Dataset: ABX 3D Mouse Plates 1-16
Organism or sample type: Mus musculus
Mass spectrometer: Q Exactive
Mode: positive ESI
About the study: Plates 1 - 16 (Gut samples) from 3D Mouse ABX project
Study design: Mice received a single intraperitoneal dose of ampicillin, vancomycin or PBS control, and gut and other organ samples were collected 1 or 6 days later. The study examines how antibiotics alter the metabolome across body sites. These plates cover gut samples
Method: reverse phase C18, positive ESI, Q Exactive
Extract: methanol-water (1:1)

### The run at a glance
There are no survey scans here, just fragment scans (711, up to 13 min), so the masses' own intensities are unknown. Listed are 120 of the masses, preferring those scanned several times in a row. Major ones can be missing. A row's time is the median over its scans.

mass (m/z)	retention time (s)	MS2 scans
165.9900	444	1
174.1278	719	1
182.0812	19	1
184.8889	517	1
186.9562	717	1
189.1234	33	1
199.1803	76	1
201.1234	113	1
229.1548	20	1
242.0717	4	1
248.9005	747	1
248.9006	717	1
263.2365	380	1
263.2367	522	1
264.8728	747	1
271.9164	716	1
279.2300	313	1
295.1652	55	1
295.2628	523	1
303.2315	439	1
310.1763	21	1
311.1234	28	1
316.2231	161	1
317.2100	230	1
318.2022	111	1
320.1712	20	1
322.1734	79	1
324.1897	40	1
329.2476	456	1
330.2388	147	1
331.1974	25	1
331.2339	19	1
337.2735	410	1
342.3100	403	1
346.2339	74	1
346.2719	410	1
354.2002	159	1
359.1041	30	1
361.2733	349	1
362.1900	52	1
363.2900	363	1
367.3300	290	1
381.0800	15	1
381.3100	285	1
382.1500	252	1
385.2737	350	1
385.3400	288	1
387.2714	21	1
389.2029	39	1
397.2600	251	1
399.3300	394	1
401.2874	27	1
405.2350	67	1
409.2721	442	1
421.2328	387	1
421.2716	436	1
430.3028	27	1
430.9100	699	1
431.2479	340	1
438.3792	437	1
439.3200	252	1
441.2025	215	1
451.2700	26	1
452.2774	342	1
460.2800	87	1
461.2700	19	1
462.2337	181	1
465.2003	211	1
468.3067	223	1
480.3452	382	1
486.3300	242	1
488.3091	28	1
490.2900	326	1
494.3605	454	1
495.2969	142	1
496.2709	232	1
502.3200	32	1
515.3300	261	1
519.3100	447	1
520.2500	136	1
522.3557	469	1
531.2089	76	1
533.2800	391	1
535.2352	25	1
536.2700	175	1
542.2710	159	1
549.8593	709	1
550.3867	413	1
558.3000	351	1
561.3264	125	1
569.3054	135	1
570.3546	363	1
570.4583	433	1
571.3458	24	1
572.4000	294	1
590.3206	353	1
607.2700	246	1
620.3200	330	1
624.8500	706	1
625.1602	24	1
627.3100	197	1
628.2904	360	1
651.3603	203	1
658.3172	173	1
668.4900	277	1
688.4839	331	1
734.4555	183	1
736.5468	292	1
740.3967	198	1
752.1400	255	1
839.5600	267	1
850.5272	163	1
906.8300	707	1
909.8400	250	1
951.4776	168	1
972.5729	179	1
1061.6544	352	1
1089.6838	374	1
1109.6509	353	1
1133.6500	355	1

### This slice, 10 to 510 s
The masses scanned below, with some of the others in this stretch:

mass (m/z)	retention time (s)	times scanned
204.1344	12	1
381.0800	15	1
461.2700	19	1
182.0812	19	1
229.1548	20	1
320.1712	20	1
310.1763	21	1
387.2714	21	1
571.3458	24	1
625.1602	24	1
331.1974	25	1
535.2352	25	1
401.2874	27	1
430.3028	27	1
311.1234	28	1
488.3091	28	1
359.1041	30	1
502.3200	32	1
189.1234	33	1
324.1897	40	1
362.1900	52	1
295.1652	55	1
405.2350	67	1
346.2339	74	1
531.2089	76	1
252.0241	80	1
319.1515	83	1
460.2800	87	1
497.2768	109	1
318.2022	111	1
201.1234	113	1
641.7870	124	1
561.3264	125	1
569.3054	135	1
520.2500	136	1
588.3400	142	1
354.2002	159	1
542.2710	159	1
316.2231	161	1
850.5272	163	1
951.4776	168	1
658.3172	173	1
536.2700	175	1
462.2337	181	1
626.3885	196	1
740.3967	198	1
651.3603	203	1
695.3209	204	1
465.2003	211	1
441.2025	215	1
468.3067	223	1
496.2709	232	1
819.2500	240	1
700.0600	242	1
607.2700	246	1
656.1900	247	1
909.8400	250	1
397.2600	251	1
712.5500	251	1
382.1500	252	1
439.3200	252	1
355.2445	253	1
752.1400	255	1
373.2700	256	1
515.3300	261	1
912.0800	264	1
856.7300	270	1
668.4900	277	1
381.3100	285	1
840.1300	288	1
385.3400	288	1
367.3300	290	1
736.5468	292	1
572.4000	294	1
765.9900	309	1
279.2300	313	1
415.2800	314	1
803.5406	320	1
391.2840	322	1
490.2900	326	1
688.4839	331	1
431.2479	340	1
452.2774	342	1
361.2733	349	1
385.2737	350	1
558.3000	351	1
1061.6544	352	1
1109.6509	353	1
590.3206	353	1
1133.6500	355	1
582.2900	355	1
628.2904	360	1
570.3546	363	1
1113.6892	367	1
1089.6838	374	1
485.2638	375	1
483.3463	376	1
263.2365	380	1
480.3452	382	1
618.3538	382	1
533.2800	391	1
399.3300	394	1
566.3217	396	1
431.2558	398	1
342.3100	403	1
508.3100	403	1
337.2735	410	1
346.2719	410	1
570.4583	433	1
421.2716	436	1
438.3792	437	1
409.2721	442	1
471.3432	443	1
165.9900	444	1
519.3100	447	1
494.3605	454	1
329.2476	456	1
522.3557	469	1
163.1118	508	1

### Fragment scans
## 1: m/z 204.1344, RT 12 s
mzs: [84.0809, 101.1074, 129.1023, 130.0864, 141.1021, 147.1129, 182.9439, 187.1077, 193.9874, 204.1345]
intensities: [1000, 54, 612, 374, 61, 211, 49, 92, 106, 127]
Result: Ion formula C8H18N3O3+; adduct and structure open. Likely class: Carboxylic acids and derivatives.
Peaks: 84.0809 C5H10N+ (C3H8N2O3 lost); 101.1074 C5H13N2+ (C3H5NO3 lost); 129.1023 C6H13N2O+ (C2H5NO2 lost); 130.0864 C6H12NO2+ (C2H6N2O lost); 141.1021 C7H13N2O+ (CH5NO2 lost); 147.1129 C6H15N2O2+ (C2H3NO lost); 187.1077 C8H15N2O3+ (NH3 lost); 204.1345 C8H18N3O3+ precursor

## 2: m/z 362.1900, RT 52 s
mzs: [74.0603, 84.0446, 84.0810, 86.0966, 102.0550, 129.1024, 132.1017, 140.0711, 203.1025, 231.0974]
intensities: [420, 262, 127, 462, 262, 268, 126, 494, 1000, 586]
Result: C15H28N3O7+; most likely C15H27N3O7 as [M+H]+. No structure assigned. Likely class: Polypeptides.
Peaks: 74.0603 C3H8NO+; 84.0446 C4H6NO+; 84.0810 C5H10N+; 86.0966 C5H12N+; 102.0550 C4H8NO2+; 129.1024 C6H13N2O+; 132.1017 C6H14NO2+; 140.0711 C7H10NO2+; 203.1025 C8H15N2O4+ (C7H13NO3 lost); 231.0974 C9H15N2O5+ (C6H13NO2 lost)
Candidates for C15H27N3O7 [M+H]+, with the chance of each: Thr-Glu-Leu, CC(C)CC(NC(=O)C(CCC(=O)O)NC(=O)C(N)C(C)O)C(=O)O 0.25; Thr-Glu-Ile, CCC(C)C(NC(=O)C(CCC(=O)O)NC(=O)C(N)C(C)O)C(=O)O 0.09; something else 0.66

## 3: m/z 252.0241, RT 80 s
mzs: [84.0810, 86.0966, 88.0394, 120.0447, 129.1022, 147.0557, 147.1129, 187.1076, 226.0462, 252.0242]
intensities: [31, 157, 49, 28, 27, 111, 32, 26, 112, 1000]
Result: Small ions: 88.0394 C3H6NO2+.

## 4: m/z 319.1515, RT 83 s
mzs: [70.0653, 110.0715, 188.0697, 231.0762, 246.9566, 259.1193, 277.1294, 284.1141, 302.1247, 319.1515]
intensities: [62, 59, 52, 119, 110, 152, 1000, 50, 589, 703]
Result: Best ion formula, uncertain: C14H19N6O3+.
Peaks: 70.0653 C4H8N+; 110.0715 C5H8N3+; 231.0762 C12H11N2O3+ (C2H8N4 lost); 259.1193 C13H15N4O2+ (CH4N2O lost); 277.1294 C13H17N4O3+ (CH2N2 lost); 284.1141 C14H14N5O2+ (H2O + NH3 lost); 302.1247 C14H16N5O3+ (NH3 lost); 319.1515 C14H19N6O3+ precursor

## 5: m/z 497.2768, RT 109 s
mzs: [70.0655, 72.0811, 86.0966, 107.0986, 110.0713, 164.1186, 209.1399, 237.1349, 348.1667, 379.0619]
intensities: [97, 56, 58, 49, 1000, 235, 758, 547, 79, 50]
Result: Small ions: 110.0713 C5H8N3+, 86.0966 C5H12N+, 72.0811 C4H10N+, 70.0655 C4H8N+. Often a marker: 110.0713 (histidine immonium); isomers are possible.

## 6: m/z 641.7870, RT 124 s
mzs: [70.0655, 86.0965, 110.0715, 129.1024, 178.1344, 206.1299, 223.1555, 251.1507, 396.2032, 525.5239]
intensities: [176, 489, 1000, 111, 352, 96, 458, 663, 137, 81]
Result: Small ions: 129.1024 C6H13N2O+, 110.0715 C5H8N3+, 86.0965 C5H12N+, 70.0655 C4H8N+. Often a marker: 110.0715 (histidine immonium), 86.0965 (leucine or isoleucine immonium), 70.0655 (proline immonium); isomers are possible.

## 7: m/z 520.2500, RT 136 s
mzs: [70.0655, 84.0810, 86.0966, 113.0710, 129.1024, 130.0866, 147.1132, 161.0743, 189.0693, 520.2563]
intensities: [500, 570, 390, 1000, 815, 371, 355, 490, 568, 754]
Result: Small ions: 147.1132 C6H15N2O2+, 130.0866 C6H12NO2+, 129.1024 C6H13N2O+, 113.0710 C5H9N2O+, 86.0966 C5H12N+, 84.0810 C5H10N+, 70.0655 C4H8N+. Often a marker: 86.0966 (leucine or isoleucine immonium), 84.0810 (lysine or pipecolate immonium), 70.0655 (proline immonium); isomers are possible.

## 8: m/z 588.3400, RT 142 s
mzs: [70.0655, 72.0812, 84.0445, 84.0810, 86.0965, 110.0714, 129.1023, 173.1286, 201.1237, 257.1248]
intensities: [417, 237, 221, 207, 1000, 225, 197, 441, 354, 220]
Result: Small ions: 173.1286 C8H17N2O2+, 129.1023 C6H13N2O+, 110.0714 C5H8N3+, 86.0965 C5H12N+, 84.0810 C5H10N+, 84.0445 C4H6NO+, 72.0812 C4H10N+, 70.0655 C4H8N+. Often a marker: 110.0714 (histidine immonium), 86.0965 (leucine or isoleucine immonium), 84.0810 (lysine or pipecolate immonium); isomers are possible. Ranked ion formulas (unconfirmed): C30H46N5O7+, score 0.08.

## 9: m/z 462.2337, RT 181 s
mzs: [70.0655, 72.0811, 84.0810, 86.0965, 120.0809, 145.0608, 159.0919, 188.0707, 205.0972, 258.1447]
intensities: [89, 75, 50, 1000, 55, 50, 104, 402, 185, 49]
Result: C22H32N5O6+; most likely C22H31N5O6 as [M+H]+. No structure assigned. Likely class: Polypeptides. A better scan would help confirm this.
Peaks: 70.0655 C4H8N+; 72.0811 C4H10N+; 84.0810 C5H10N+; 86.0965 C5H12N+; 120.0809 C8H10N+; 145.0608 C5H9N2O3+; 159.0919 C10H11N2+; 188.0707 C11H10NO2+; 205.0972 C11H13N2O2+; 258.1447 C11H20N3O4+

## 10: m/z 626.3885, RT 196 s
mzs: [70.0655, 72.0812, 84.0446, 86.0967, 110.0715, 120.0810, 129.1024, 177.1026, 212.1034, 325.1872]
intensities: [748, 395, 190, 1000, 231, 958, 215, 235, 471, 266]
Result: Tentatively CCC(C)C(NC(=O)CNC(=O)C(CC(C)C)NC(=O)C1CCCN1)C(=O)NC(C(=O)NCC(=O)NCC(=O)O)C(C)CC or a related isomer (C29H51N7O8, [M+H]+). Likely class: Polypeptides.
Peaks: 70.0655 C4H8N+; 72.0812 C4H10N+; 84.0446 C4H6NO+; 86.0967 C5H12N+; 110.0715 C5H8N3+; 120.0810 C8H10N+; 129.1024 C6H13N2O+; 177.1026 C10H13N2O+; 212.1034 C9H14N3O3+

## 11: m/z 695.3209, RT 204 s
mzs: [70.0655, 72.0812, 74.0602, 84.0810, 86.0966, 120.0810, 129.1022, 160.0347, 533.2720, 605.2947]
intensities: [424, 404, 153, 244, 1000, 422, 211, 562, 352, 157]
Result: Small ions: 129.1022 C6H13N2O+, 120.0810 C8H10N+, 86.0966 C5H12N+, 84.0810 C5H10N+, 74.0602 C3H8NO+, 72.0812 C4H10N+, 70.0655 C4H8N+. Often a marker: 120.0810 (phenylalanine immonium), 86.0966 (leucine or isoleucine immonium), 84.0810 (lysine or pipecolate immonium); isomers are possible.

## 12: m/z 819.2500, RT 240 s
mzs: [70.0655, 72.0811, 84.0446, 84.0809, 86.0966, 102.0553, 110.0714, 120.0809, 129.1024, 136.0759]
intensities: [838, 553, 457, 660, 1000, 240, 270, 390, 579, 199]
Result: Small ions: 136.0759 C8H10NO+, 129.1024 C6H13N2O+, 120.0809 C8H10N+, 110.0714 C5H8N3+, 102.0553 C4H8NO2+, 86.0966 C5H12N+, 84.0809 C5H10N+, 84.0446 C4H6NO+, 72.0811 C4H10N+, 70.0655 C4H8N+. Often a marker: 136.0759 (tyrosine immonium), 120.0809 (phenylalanine immonium), 110.0714 (histidine immonium); isomers are possible.

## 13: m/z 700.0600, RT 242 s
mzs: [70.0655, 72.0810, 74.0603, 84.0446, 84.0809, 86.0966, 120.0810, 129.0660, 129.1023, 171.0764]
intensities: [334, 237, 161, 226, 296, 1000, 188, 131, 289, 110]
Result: Small ions: 171.0764 C7H11N2O3+, 129.1023 C6H13N2O+, 129.0660 C5H9N2O2+, 120.0810 C8H10N+, 86.0966 C5H12N+, 84.0809 C5H10N+, 84.0446 C4H6NO+, 74.0603 C3H8NO+, 72.0810 C4H10N+, 70.0655 C4H8N+. Often a marker: 120.0810 (phenylalanine immonium), 86.0966 (leucine or isoleucine immonium), 84.0809 (lysine or pipecolate immonium); isomers are possible.

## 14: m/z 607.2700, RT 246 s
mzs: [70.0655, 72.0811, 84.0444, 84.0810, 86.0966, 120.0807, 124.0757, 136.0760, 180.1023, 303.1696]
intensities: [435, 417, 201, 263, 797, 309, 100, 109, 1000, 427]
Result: Small ions: 136.0760 C8H10NO+, 124.0757 C7H10NO+, 120.0807 C8H10N+, 86.0966 C5H12N+, 84.0810 C5H10N+, 84.0444 C4H6NO+, 72.0811 C4H10N+, 70.0655 C4H8N+. Often a marker: 120.0807 (phenylalanine immonium), 86.0966 (leucine or isoleucine immonium), 84.0810 (lysine or pipecolate immonium); isomers are possible. Ranked ion formulas (unconfirmed): C26H43N2O14+, score 0.28.

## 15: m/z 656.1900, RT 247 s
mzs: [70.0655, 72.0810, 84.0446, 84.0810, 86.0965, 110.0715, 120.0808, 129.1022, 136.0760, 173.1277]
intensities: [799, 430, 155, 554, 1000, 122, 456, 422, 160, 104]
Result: Small ions: 136.0760 C8H10NO+, 120.0808 C8H10N+, 86.0965 C5H12N+, 84.0810 C5H10N+, 84.0446 C4H6NO+, 72.0810 C4H10N+, 70.0655 C4H8N+. Often a marker: 136.0760 (tyrosine immonium), 120.0808 (phenylalanine immonium), 86.0965 (leucine or isoleucine immonium); isomers are possible.

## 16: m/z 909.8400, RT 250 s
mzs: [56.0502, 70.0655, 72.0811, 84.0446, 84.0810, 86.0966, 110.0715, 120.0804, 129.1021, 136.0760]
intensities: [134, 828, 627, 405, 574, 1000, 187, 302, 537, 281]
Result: Small ions: 136.0760 C8H10NO+, 120.0804 C8H10N+, 86.0966 C5H12N+, 84.0810 C5H10N+, 84.0446 C4H6NO+, 72.0811 C4H10N+, 70.0655 C4H8N+, 56.0502 C3H6N+. Often a marker: 136.0760 (tyrosine immonium), 120.0804 (phenylalanine immonium), 86.0966 (leucine or isoleucine immonium); isomers are possible.

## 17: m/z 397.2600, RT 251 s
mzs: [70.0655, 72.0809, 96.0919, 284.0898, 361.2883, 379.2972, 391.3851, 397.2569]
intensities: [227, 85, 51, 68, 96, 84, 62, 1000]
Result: Small ions: 72.0809 C4H10N+, 70.0655 C4H8N+. Often a marker: 70.0655 (proline immonium); isomers are possible.

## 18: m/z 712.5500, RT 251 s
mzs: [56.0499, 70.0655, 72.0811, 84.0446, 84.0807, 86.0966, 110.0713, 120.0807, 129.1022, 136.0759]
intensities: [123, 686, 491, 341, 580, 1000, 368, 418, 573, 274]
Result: Small ions: 136.0759 C8H10NO+, 120.0807 C8H10N+, 110.0713 C5H8N3+, 86.0966 C5H12N+, 84.0807 C5H10N+, 84.0446 C4H6NO+, 72.0811 C4H10N+, 70.0655 C4H8N+, 56.0499 C3H6N+. Often a marker: 136.0759 (tyrosine immonium), 120.0807 (phenylalanine immonium), 110.0713 (histidine immonium); isomers are possible.

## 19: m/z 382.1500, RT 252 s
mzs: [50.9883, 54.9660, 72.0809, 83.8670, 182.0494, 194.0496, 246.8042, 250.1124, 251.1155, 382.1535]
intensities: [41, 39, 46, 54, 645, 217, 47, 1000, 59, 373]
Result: Not annotated.

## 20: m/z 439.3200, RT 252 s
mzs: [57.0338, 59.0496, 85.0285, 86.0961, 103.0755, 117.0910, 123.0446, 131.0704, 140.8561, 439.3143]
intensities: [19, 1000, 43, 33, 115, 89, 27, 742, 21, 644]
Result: Ranked ion formulas (unconfirmed): C29H43O3+, score 0.85. Assuming C29H43O3+: peaks explained: 131.0704 C6H11O3+, 117.0910 C6H13O2+, 103.0755 C5H11O2+, 85.0285 C4H5O2+, 59.0496 C3H7O+.

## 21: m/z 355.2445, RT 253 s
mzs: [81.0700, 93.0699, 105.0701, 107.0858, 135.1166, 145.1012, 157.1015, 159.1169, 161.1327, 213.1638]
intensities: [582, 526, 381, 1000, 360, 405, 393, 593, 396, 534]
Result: Small ions: 161.1327 C12H17+, 159.1169 C12H15+, 157.1015 C12H13+, 145.1012 C11H13+, 135.1166 C10H15+, 107.0858 C8H11+, 105.0701 C8H9+, 93.0699 C7H9+, 81.0700 C6H9+.

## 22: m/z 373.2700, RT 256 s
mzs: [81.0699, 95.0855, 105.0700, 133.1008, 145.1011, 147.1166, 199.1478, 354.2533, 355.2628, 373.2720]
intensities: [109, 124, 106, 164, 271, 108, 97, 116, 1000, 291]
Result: Best ion formula, uncertain: C19H37N2O5+.

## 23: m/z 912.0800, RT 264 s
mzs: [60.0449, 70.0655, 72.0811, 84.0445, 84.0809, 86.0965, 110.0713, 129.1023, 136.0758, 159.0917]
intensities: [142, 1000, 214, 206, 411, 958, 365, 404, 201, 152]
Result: Small ions: 159.0917 C10H11N2+, 136.0758 C8H10NO+, 129.1023 C6H13N2O+, 110.0713 C5H8N3+, 86.0965 C5H12N+, 84.0809 C5H10N+, 84.0445 C4H6NO+, 72.0811 C4H10N+, 70.0655 C4H8N+, 60.0449 C2H6NO+. Often a marker: 159.0917 (tryptophan immonium), 136.0758 (tyrosine immonium), 110.0713 (histidine immonium); isomers are possible.

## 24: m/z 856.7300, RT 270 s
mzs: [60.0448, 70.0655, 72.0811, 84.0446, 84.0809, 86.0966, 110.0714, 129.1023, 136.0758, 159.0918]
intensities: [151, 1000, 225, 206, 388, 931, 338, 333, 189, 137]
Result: Small ions: 159.0918 C10H11N2+, 136.0758 C8H10NO+, 129.1023 C6H13N2O+, 110.0714 C5H8N3+, 86.0966 C5H12N+, 84.0809 C5H10N+, 84.0446 C4H6NO+, 72.0811 C4H10N+, 70.0655 C4H8N+, 60.0448 C2H6NO+. Often a marker: 136.0758 (tyrosine immonium), 110.0714 (histidine immonium), 86.0966 (leucine or isoleucine immonium); isomers are possible.

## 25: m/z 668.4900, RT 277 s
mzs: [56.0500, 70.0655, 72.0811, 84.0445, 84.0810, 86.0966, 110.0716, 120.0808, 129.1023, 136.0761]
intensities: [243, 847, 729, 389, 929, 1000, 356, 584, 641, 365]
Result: Small ions: 136.0761 C8H10NO+, 129.1023 C6H13N2O+, 120.0808 C8H10N+, 86.0966 C5H12N+, 84.0810 C5H10N+, 84.0445 C4H6NO+, 72.0811 C4H10N+, 70.0655 C4H8N+, 56.0500 C3H6N+. Often a marker: 136.0761 (tyrosine immonium), 120.0808 (phenylalanine immonium), 86.0966 (leucine or isoleucine immonium); isomers are possible.

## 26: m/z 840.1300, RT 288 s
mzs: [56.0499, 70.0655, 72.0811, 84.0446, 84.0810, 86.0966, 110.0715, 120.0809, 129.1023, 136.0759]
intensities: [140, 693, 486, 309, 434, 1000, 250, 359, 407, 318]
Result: Small ions: 136.0759 C8H10NO+, 129.1023 C6H13N2O+, 120.0809 C8H10N+, 86.0966 C5H12N+, 84.0810 C5H10N+, 84.0446 C4H6NO+, 72.0811 C4H10N+, 70.0655 C4H8N+, 56.0499 C3H6N+. Often a marker: 136.0759 (tyrosine immonium), 120.0809 (phenylalanine immonium), 86.0966 (leucine or isoleucine immonium); isomers are possible.

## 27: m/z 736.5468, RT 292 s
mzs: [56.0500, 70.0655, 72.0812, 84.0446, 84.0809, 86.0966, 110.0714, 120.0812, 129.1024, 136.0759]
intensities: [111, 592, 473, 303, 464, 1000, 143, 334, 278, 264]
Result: Small ions: 136.0759 C8H10NO+, 129.1024 C6H13N2O+, 120.0812 C8H10N+, 110.0714 C5H8N3+, 86.0966 C5H12N+, 84.0809 C5H10N+, 84.0446 C4H6NO+, 72.0812 C4H10N+, 70.0655 C4H8N+, 56.0500 C3H6N+. Often a marker: 136.0759 (tyrosine immonium), 120.0812 (phenylalanine immonium), 86.0966 (leucine or isoleucine immonium); isomers are possible. Ranked ion formulas (unconfirmed): C41H74N3O8+, score 0.15.

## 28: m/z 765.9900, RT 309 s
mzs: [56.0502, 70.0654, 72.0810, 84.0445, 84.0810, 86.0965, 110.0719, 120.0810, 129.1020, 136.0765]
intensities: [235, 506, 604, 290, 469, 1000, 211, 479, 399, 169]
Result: Small ions: 136.0765 C8H10NO+, 120.0810 C8H10N+, 86.0965 C5H12N+, 84.0810 C5H10N+, 84.0445 C4H6NO+, 72.0810 C4H10N+, 70.0654 C4H8N+, 56.0502 C3H6N+. Often a marker: 136.0765 (tyrosine immonium), 120.0810 (phenylalanine immonium), 86.0965 (leucine or isoleucine immonium); isomers are possible.

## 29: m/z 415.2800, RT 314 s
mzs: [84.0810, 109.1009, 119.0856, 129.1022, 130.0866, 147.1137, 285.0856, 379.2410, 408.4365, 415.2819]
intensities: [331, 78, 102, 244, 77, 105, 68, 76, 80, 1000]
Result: Ranked ion formulas (unconfirmed): C21H39N2O6+, score 0.52. If right, neutral C21H38N2O6, [M+H]+. Assuming C21H39N2O6+: fragments: 147.1137 C6H15N2O2+, 130.0866 C6H12NO2+, 129.1022 C6H13N2O+, 119.0856 C9H11+, 109.1009 C8H13+, 84.0810 C5H10N+.

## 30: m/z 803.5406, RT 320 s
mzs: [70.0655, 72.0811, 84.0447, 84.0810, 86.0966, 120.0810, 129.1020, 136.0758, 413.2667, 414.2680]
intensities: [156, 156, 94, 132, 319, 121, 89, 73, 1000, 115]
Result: Small ions: 136.0758 C8H10NO+, 120.0810 C8H10N+, 86.0966 C5H12N+, 84.0810 C5H10N+, 84.0447 C4H6NO+, 72.0811 C4H10N+, 70.0655 C4H8N+. Often a marker: 86.0966 (leucine or isoleucine immonium), 70.0655 (proline immonium); isomers are possible.

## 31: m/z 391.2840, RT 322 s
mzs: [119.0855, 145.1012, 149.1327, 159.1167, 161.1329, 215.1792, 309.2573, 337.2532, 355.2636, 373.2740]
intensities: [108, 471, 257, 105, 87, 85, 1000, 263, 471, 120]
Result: Formula C24H38O4, ion [M+H]+. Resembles 12-Ketolithocholic acid (CC(CCC(=O)O)C1CCC2C3CCC4CC(O)CCC4(C)C3CC(=O)C12C) but not peak for peak; possibly an isomer.
Peaks: 119.0855 C9H11+; 145.1012 C11H13+; 149.1327 C11H17+; 159.1167 C12H15+; 161.1329 C12H17+; 215.1792 C16H23+ (C8H16O4 lost); 309.2573 C23H33+; 337.2532 C24H33O+ (3 H2O lost); 355.2636 C24H35O2+ (2 H2O lost); 373.2740 C24H37O3+ (H2O lost)

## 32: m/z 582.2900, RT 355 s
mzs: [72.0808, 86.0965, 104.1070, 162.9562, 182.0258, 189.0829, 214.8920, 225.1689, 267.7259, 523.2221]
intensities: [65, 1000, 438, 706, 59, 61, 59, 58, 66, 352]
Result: Small ions: 104.1070 C5H14NO+, 86.0965 C5H12N+, 72.0808 C4H10N+. Often a marker: 104.1070 (choline), 86.0965 (leucine or isoleucine immonium); isomers are possible.

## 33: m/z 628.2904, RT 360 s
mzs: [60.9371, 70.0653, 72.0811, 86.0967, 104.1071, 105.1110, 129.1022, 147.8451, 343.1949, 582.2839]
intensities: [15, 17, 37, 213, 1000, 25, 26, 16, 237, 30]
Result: Ranked ion formulas (unconfirmed): C37H42NO8+, score 0.64. If right, neutral C37H41NO8, [M+H]+. Assuming C37H42NO8+: fragment formulas: 104.1071 C5H14NO+, 86.0967 C5H12N+.

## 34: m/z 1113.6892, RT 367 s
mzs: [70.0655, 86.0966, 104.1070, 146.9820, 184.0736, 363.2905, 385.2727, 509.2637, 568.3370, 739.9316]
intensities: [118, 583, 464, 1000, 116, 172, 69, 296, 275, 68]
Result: Best ion formula, uncertain: C56H104N2NaO14P2+.
Peaks: 70.0655 C4H8N+; 86.0966 C5H12N+; 104.1070 C5H14NO+; 146.9820 C2H5NaO4P+

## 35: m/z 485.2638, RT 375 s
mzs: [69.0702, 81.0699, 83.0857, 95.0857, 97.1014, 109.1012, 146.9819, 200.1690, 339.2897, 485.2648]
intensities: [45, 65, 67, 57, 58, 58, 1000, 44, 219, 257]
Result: Best ion formula, uncertain: C23H43NaO7P+.
Peaks: 69.0702 C5H9+; 81.0699 C6H9+; 83.0857 C6H11+; 95.0857 C7H11+; 97.1014 C7H13+; 109.1012 C8H13+; 146.9819 C2H5NaO4P+; 339.2897 C21H39O3+ (C2H4NaO4P lost); 485.2648 C23H43NaO7P+ precursor
Candidates for C23H43O7P [M+Na]+, with the chance of each: CCCCCCCCC=CCCCCCCCC(=O)OCC(O)COP1(=O)OCCO1 (in silico) 0.13; something else 0.87

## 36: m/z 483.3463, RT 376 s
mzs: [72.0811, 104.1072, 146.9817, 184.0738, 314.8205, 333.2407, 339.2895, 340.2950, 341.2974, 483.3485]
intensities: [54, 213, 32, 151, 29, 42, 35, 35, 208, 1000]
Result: Small ions: 104.1072 C5H14NO+, 72.0811 C4H10N+. Often a marker: 104.1072 (choline); isomers are possible.

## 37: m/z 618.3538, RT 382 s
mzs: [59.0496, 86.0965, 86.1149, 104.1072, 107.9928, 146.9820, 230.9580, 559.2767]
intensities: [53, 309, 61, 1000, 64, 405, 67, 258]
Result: Probably LPC 24:6, C32H54NO7P, as [M+Na]+.
Peaks: 59.0496 C3H7O+; 86.0965 C5H12N+; 104.1072 C5H14NO+; 146.9820 C2H5NaO4P+

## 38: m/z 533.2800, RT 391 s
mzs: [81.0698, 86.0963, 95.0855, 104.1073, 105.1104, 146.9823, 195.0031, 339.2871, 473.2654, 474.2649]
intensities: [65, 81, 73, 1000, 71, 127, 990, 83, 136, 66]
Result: Small ions: 104.1073 C5H14NO+, 95.0855 C7H11+, 86.0963 C5H12N+, 81.0698 C6H9+. Often a marker: 104.1073 (choline); isomers are possible.

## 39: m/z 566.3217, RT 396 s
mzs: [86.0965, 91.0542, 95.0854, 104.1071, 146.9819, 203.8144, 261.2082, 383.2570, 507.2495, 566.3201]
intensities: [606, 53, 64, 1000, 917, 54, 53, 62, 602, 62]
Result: Probably LPC 20:4, C28H50NO7P, as [M+Na]+.
Peaks: 86.0965 C5H12N+; 91.0542 C7H7+; 95.0854 C7H11+; 104.1071 C5H14NO+; 146.9819 C2H5NaO4P+; 507.2495 C25H41NaO7P+ (C3H9N lost); 566.3201 C28H50NNaO7P+ precursor

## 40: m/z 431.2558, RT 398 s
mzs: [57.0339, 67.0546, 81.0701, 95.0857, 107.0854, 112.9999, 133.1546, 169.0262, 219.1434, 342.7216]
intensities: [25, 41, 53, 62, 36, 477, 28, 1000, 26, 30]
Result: Ranked ion formulas (unconfirmed): C22H40O6P+, score 0.69; C24H40KO4+, score 0.17; C27H36NaO3+, score 0.13. If right, neutral C22H39O6P, [M+H]+. Assuming C22H40O6P+: peaks explained: 169.0262 C4H10O5P+, 112.9999 CH6O4P+, 95.0857 C7H11+, 81.0701 C6H9+, 67.0546 C5H7+.

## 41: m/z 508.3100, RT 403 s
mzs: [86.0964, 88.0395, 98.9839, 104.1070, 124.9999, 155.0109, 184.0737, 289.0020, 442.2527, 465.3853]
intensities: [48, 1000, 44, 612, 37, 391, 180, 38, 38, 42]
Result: Small ions: 104.1070 C5H14NO+, 88.0395 C3H6NO2+. Often a marker: 104.1070 (choline); isomers are possible. Ranked ion formulas (unconfirmed): C22H47NNaO10+, score 0.17.

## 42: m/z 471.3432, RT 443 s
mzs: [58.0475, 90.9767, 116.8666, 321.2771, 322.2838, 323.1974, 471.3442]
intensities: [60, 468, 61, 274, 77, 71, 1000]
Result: Best ion formula, uncertain: C28H48NaO4+. A better scan would help confirm this.

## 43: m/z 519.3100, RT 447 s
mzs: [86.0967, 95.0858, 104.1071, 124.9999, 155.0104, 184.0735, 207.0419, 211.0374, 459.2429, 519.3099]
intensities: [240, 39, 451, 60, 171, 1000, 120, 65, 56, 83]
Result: Small ions: 104.1071 C5H14NO+, 86.0967 C5H12N+. Often a marker: 104.1071 (choline); isomers are possible.

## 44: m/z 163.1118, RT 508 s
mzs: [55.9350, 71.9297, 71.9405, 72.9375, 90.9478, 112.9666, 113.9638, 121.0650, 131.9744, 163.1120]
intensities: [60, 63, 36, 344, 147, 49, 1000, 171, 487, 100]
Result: Likely inorganic or metal-containing ion.

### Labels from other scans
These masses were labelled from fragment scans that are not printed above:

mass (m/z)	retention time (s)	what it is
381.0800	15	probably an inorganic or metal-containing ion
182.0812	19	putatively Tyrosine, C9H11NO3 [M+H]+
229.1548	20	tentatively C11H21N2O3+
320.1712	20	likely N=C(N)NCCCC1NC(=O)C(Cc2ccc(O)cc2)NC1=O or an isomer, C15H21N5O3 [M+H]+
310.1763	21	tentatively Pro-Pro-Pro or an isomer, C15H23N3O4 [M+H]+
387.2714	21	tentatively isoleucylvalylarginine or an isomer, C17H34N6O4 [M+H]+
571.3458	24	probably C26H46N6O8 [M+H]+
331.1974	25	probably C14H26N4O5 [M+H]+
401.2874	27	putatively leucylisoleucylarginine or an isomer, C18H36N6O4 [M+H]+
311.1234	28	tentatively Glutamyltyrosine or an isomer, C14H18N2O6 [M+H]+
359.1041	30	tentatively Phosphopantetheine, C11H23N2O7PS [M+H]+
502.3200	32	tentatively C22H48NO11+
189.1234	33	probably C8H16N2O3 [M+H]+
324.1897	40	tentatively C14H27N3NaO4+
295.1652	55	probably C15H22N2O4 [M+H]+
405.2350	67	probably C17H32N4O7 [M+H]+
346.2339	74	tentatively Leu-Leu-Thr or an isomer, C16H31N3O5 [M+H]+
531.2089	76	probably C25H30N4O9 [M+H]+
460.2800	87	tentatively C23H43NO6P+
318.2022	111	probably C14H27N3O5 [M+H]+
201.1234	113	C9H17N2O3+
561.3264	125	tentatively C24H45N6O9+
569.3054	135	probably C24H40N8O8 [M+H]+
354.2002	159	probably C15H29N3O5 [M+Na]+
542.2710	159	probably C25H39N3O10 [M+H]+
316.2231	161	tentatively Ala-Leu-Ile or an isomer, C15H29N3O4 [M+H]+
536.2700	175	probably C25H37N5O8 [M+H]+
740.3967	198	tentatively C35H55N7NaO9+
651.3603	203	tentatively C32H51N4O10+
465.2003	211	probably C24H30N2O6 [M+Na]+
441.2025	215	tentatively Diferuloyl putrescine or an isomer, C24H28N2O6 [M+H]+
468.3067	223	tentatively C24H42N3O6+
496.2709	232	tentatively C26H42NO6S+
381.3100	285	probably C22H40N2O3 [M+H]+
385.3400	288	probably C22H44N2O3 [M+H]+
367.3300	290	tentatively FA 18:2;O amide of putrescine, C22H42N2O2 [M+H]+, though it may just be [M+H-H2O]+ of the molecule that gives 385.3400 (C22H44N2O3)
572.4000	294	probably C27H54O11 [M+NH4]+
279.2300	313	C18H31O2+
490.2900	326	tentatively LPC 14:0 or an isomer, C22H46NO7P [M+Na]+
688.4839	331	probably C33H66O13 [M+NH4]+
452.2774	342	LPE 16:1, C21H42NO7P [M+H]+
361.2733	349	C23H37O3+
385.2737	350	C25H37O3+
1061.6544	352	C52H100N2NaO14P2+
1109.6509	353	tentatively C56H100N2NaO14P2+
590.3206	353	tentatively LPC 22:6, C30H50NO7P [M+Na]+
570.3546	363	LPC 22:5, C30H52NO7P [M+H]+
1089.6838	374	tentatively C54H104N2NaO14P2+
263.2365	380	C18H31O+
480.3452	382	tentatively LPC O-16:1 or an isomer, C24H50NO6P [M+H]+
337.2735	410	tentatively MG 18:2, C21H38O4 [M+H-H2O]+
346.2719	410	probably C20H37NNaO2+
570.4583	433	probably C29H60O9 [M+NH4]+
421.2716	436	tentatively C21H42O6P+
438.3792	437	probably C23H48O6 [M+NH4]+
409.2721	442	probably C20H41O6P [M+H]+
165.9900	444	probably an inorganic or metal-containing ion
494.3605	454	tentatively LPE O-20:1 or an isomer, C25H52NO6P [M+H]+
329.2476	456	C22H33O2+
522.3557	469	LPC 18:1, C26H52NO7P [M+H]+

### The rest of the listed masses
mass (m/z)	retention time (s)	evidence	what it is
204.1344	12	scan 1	C8H18N3O3+
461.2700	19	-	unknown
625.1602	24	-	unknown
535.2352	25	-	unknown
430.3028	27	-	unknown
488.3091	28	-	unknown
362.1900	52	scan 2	probably C15H27N3O7 [M+H]+
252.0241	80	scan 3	unknown
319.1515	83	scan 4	tentatively C14H19N6O3+
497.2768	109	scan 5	unknown
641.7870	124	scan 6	unknown
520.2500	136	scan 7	unknown
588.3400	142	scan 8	unknown
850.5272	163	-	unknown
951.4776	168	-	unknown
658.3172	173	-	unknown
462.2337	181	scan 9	probably C22H31N5O6 [M+H]+
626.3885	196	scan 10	tentatively CCC(C)C(NC(=O)CNC(=O)C(CC(C)C)NC(=O)C1CCCN1)C(=O)NC(C(=O)NCC(=O)NCC(=O)O)C(C)CC or an isomer, C29H51N7O8 [M+H]+
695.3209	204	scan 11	unknown
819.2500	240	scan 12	unknown
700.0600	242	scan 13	unknown
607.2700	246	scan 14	unknown
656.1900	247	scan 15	unknown
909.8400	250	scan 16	unknown
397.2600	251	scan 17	unknown
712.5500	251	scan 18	unknown
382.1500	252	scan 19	unknown
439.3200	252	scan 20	unknown
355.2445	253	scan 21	unknown
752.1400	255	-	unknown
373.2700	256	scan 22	tentatively C19H37N2O5+
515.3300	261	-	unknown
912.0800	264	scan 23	unknown
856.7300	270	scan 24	unknown
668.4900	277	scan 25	unknown
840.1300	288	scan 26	unknown
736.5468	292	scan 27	unknown
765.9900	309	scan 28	unknown
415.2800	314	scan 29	unknown
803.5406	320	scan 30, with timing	probably [2M+Na]+ of the molecule that gives 391.2840 (tentatively 12-Ketolithocholic acid or an isomer)
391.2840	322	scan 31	tentatively 12-Ketolithocholic acid or an isomer, C24H38O4 [M+H]+
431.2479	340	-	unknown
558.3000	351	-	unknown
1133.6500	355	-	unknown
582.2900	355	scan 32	unknown
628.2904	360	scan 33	unknown
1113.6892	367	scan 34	tentatively C56H104N2NaO14P2+
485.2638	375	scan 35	tentatively C23H43NaO7P+
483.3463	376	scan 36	unknown
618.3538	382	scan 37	likely LPC 24:6, C32H54NO7P [M+Na]+
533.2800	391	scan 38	unknown
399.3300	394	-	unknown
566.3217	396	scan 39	likely LPC 20:4, C28H50NO7P [M+Na]+
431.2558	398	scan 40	unknown
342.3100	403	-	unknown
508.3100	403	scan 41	unknown
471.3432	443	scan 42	tentatively C28H48NaO4+
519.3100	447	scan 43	unknown
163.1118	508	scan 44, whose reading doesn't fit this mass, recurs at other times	unknown (perhaps background, or a peak's tail)

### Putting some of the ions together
- At 322 s, 2 masses probably come from one molecule, tentatively 12-Ketolithocholic acid or an isomer (C24H38O4): 391.2840 [M+H]+ and 803.5406 [2M+Na]+.